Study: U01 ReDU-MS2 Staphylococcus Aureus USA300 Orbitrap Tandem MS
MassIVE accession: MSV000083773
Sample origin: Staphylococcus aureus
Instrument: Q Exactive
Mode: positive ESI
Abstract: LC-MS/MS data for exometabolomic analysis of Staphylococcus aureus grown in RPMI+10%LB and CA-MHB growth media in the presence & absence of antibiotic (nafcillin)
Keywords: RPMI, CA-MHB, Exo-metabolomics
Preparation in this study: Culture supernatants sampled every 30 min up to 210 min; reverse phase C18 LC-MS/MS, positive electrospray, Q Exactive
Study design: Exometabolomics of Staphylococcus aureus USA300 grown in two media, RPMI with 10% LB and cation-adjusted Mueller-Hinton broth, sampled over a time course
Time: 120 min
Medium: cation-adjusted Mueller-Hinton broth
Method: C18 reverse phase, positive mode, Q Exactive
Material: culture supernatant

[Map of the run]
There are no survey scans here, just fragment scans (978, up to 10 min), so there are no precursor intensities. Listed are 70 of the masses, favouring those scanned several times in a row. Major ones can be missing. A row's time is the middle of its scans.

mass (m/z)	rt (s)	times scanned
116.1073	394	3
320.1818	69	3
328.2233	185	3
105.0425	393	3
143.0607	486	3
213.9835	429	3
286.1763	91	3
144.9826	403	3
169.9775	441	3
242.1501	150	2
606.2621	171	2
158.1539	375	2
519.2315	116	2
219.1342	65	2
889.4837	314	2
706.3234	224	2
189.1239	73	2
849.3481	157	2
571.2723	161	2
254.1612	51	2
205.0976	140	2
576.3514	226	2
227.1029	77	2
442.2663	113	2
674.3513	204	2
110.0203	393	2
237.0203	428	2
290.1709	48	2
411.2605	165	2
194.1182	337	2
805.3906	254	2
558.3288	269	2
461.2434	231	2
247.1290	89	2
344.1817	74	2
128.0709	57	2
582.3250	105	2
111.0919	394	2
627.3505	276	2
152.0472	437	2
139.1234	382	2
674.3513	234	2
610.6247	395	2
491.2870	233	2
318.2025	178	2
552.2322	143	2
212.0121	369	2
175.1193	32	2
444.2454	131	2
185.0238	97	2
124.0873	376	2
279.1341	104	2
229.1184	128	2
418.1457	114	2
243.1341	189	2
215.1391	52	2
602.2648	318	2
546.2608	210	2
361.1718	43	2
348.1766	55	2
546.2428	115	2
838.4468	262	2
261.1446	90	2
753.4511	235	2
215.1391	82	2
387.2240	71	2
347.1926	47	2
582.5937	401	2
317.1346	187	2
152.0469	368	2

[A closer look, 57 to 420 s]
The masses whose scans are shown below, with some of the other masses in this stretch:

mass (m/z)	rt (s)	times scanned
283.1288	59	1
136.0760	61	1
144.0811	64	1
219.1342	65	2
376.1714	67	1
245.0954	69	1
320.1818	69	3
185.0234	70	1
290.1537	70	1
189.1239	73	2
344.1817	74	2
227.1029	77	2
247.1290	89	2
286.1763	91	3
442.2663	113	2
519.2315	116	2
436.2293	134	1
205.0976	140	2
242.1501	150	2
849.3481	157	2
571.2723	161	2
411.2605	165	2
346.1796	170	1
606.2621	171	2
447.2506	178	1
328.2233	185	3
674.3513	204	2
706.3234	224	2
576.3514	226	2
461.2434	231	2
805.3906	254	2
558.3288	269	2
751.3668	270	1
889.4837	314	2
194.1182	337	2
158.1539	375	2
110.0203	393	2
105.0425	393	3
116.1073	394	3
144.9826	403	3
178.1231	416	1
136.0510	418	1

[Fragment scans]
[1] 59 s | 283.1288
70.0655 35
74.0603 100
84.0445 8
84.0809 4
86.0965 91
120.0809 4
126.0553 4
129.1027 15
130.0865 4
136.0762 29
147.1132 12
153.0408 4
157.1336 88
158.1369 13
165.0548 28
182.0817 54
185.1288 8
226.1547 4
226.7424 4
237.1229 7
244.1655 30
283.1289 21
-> [M+H]+ of C13H18N2O5; probably Thr-Tyr, CC(O)C(N)C(=O)NC(Cc1ccc(O)cc1)C(=O)O or a near isomer. Estimated probability 0.72.
Annotated peaks:
  70.0655 C4H8N+
  74.0603 C3H8NO+
  84.0445 C4H6NO+
  86.0965 C5H12N+
  120.0809 C8H10N+
  129.1027 C6H13N2O+
  136.0762 C8H10NO+
  147.1132 C6H15N2O2+
  165.0548 C9H9O3+
  182.0817 C9H12NO3+
  185.1288 C9H17N2O2+ (C4H2O3 lost)
  237.1229 C12H17N2O3+ (CH2O2 lost)
  283.1289 C13H19N2O5+ (precursor)

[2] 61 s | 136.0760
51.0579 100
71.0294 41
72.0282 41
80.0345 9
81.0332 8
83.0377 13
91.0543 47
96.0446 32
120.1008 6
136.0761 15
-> Composition C8H10NO+; not identified further. Possibly formed in the source.

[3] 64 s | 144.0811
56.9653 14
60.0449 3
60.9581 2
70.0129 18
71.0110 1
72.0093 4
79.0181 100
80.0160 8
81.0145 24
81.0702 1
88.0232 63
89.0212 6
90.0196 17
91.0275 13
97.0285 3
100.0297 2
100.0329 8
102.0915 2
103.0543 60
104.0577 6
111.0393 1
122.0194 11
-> Small ions: 103.0543 C8H7+.

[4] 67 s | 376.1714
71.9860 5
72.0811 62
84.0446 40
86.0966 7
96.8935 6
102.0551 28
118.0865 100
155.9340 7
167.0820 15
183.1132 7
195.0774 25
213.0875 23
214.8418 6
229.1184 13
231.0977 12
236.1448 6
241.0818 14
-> Tentatively Glu-Glu-Val, CC(C)C(NC(=O)C(CCC(=O)O)NC(=O)C(N)CCC(=O)O)C(=O)O or a related isomer (C15H25N3O8, [M+H]+). Estimated probability 0.57.
Annotated peaks:
  72.0811 C4H10N+
  84.0446 C4H6NO+
  86.0966 C5H12N+
  102.0551 C4H8NO2+
  118.0865 C5H12NO2+
  167.0820 C8H11N2O2+
  183.1132 C9H15N2O2+
  195.0774 C9H11N2O3+
  213.0875 C9H13N2O4+
  229.1184 C10H17N2O4+
  231.0977 C9H15N2O5+
  241.0818 C10H13N2O5+

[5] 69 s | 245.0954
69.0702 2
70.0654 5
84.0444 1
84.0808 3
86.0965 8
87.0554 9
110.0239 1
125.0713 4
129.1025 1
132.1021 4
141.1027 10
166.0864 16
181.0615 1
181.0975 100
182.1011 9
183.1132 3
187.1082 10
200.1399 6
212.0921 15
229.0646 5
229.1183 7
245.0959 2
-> Best ion formula, uncertain: C10H17N2O3S+. Estimated probability 0.61.
Annotated peaks:
  70.0654 C4H8N+
  86.0965 C5H12N+
  87.0554 C3H7N2O+
  125.0713 C6H9N2O+
  141.1027 C7H13N2O+
  166.0864 C9H12NO2+ (CH5NOS lost)
  181.0975 C9H13N2O2+ (CH4OS lost)
  187.1082 C8H15N2O3+ (C2H2S lost)
  229.0646 C9H13N2O3S+ (CH4 lost)
  245.0959 C10H17N2O3S+ (precursor)
Possible structures for C10H16N2O3S [M+H]+ (probability):
  Cyclo(L-Pro-OMet), C[S+]([O-])CCC1NC(=O)C2CCCN2C1=O, p=0.49
  none of these, p=0.51

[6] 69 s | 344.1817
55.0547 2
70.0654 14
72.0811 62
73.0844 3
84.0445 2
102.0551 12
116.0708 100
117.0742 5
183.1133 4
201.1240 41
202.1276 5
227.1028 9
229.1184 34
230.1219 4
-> Tentatively Glu-Val-Pro, CC(C)C(NC(=O)C(N)CCC(=O)O)C(=O)N1CCCC1C(=O)O or a related isomer (C15H25N3O6, [M+H]+). Estimated probability 0.55.
Annotated peaks:
  70.0654 C4H8N+
  72.0811 C4H10N+
  102.0551 C4H8NO2+
  116.0708 C5H10NO2+
  183.1133 C9H15N2O2+
  201.1240 C9H17N2O3+
  227.1028 C10H15N2O4+
  229.1184 C10H17N2O4+

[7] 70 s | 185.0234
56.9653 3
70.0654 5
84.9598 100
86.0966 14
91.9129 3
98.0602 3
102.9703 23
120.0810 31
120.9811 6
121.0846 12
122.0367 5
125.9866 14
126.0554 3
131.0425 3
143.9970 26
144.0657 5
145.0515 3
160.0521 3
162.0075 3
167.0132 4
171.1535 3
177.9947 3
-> Reads as calcium adduct ion (CaC5H9N2O3+). Estimated probability 0.68.

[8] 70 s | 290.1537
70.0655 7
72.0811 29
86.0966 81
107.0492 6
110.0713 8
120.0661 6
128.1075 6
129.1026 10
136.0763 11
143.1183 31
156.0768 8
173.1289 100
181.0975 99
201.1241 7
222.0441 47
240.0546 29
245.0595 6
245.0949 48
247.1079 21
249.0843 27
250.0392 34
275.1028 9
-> Best ion formula, uncertain: C12H24N3O3S+. This ion alone may not settle the call. Estimated probability 0.56.
Annotated peaks:
  70.0655 C4H8N+
  72.0811 C4H10N+
  86.0966 C5H12N+
  107.0492 C7H7O+
  110.0713 C5H8N3+
  120.0661 C4H10NO3+
  128.1075 C7H14NO+
  129.1026 C6H13N2O+
  136.0763 C8H10NO+
  143.1183 C7H15N2O+
  156.0768 C6H10N3O2+
  173.1289 C8H17N2O2+
  181.0975 C9H13N2O2+
  201.1241 C9H17N2O3+ (C3H7NS lost)
  245.0949 C10H17N2O3S+ (C2H7N lost)

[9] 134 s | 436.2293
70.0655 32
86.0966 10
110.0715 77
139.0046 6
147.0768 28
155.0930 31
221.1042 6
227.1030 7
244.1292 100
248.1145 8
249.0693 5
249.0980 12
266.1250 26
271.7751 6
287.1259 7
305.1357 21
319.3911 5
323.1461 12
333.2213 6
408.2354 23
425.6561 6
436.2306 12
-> Mass differences fit CO to 408.2354. Small ions: 155.0930 C6H11N4O+, 147.0768 C5H11N2O3+, 110.0715 C5H8N3+, 86.0966 C5H12N+, 70.0655 C4H8N+. Often a marker: 110.0715 (histidine immonium), 70.0655 (proline immonium); isomers are possible.

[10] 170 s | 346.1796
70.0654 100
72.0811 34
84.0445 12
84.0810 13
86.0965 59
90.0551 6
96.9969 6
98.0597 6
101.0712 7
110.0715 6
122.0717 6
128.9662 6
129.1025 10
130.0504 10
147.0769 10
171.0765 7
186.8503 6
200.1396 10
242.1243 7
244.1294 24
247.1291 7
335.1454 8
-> Ion C15H28N3O4S+, likely [M+H]+ of C15H27N3O4S; structure open. Estimated probability 0.80.
Annotated peaks:
  70.0654 C4H8N+
  72.0811 C4H10N+
  84.0445 C4H6NO+
  84.0810 C5H10N+
  86.0965 C5H12N+
  90.0551 C3H8NO2+
  98.0597 C5H8NO+
  101.0712 C4H9N2O+
  110.0715 C5H8N3+
  122.0717 C6H8N3+
  129.1025 C6H13N2O+
  130.0504 C5H8NO3+
  147.0769 C5H11N2O3+
  171.0765 C7H11N2O3+
  200.1396 C9H18N3O2+
  244.1294 C10H18N3O4+

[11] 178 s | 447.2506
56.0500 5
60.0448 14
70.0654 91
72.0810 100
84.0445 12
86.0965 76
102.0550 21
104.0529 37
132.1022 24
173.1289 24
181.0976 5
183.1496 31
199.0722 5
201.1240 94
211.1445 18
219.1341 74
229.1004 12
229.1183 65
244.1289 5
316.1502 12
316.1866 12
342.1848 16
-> Small ions: 173.1289 C8H17N2O2+, 132.1022 C6H14NO2+, 102.0550 C4H8NO2+, 86.0965 C5H12N+, 84.0445 C4H6NO+, 72.0810 C4H10N+, 70.0654 C4H8N+, 60.0448 C2H6NO+, 56.0500 C3H6N+. Often a marker: 86.0965 (leucine or isoleucine immonium), 70.0654 (proline immonium); isomers are possible.

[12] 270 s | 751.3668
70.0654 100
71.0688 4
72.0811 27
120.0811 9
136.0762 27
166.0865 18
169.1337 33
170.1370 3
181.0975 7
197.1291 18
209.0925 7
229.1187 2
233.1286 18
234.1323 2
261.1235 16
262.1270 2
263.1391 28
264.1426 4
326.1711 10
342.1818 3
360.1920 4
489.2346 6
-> Tentatively CC(C)C(NC(=O)C1CCCN1C(=O)C(N)Cc1ccc(O)cc1)C(=O)NC(CCC(=O)O)C(=O)N1CCCC1C(=O)NC(Cc1ccccc1)C(=O)O or a related isomer (C38H50N6O10, [M+H]+). Estimated probability 0.63. Class: Carboxylic acids and derivatives.
Annotated peaks:
  70.0654 C4H8N+
  72.0811 C4H10N+
  120.0811 C8H10N+
  136.0762 C8H10NO+
  166.0865 C9H12NO2+
  169.1337 C9H17N2O+
  181.0975 C9H13N2O2+
  197.1291 C10H17N2O2+
  209.0925 C10H13N2O3+
  233.1286 C13H17N2O2+
  261.1235 C14H17N2O3+
  263.1391 C14H19N2O3+
  326.1711 C15H24N3O5+
  489.2346 C24H33N4O7+

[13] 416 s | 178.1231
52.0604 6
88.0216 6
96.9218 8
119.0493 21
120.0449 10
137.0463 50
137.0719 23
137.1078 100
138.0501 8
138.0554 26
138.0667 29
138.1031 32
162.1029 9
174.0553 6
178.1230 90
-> Best ion formula, uncertain: C11H16NO+. This spectrum alone may not be enough to confirm it. Some main peaks are unassigned, so the spectrum may be mixed.

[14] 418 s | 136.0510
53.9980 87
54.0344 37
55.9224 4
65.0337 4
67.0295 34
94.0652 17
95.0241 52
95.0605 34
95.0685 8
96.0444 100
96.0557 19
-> Best ion formula, uncertain: C6H6N3O+. Estimated probability 0.78.
Annotated peaks:
  53.9980 C2NO+ (C4H6N2 lost)
  54.0344 C3H4N+ (C3H2N2O lost)
  67.0295 C3H3N2+ (C3H3NO lost)
  95.0241 C4H3N2O+ (C2H3N lost)
  96.0444 C5H6NO+ (CN2 lost)

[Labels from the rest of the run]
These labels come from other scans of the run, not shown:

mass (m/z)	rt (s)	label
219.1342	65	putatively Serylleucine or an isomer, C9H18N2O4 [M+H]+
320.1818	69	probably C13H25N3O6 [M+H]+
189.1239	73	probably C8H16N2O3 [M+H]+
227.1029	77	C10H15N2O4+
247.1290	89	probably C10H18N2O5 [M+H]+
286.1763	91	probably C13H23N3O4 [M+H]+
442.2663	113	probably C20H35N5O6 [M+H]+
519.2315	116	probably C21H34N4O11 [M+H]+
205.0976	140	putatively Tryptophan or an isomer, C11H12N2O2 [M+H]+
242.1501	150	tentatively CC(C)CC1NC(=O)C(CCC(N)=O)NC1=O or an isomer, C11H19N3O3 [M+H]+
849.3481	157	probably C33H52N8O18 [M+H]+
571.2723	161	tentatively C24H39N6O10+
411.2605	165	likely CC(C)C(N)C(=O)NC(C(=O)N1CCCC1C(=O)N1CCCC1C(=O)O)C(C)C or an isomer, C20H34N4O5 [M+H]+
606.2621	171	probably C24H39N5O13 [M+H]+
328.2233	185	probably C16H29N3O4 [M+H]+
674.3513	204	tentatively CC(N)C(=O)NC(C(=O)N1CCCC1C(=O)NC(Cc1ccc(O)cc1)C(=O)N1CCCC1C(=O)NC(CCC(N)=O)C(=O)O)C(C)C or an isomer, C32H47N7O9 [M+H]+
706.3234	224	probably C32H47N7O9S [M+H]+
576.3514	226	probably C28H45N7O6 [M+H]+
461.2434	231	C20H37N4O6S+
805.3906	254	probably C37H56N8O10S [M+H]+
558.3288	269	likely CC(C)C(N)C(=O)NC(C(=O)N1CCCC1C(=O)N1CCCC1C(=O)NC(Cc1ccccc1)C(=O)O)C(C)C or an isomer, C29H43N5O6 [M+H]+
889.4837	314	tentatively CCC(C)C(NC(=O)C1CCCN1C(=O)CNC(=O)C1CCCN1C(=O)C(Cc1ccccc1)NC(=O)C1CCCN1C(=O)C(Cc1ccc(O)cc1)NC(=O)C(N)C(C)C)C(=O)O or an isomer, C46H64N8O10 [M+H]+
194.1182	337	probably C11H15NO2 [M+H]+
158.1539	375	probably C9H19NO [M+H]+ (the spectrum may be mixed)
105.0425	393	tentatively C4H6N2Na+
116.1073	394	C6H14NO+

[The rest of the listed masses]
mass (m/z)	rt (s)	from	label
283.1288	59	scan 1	likely Thr-Tyr or an isomer, C13H18N2O5 [M+H]+
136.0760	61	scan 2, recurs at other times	probably C8H10NO+ (perhaps background, or a peak's tail)
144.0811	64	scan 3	unlabelled
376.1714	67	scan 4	tentatively Glu-Glu-Val or an isomer, C15H25N3O8 [M+H]+
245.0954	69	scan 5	tentatively C10H17N2O3S+
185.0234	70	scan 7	probably a calcium adduct ion
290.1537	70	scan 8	tentatively C12H24N3O3S+
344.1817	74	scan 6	tentatively Glu-Val-Pro or an isomer, C15H25N3O6 [M+H]+
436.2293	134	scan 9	unlabelled
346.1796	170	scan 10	probably C15H27N3O4S [M+H]+
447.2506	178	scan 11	unlabelled
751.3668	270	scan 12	tentatively CC(C)C(NC(=O)C1CCCN1C(=O)C(N)Cc1ccc(O)cc1)C(=O)NC(CCC(=O)O)C(=O)N1CCCC1C(=O)NC(Cc1ccccc1)C(=O)O or an isomer, C38H50N6O10 [M+H]+
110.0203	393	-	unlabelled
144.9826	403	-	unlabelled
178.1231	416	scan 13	tentatively C11H16NO+ (the spectrum may be mixed)
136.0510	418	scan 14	tentatively C6H6N3O+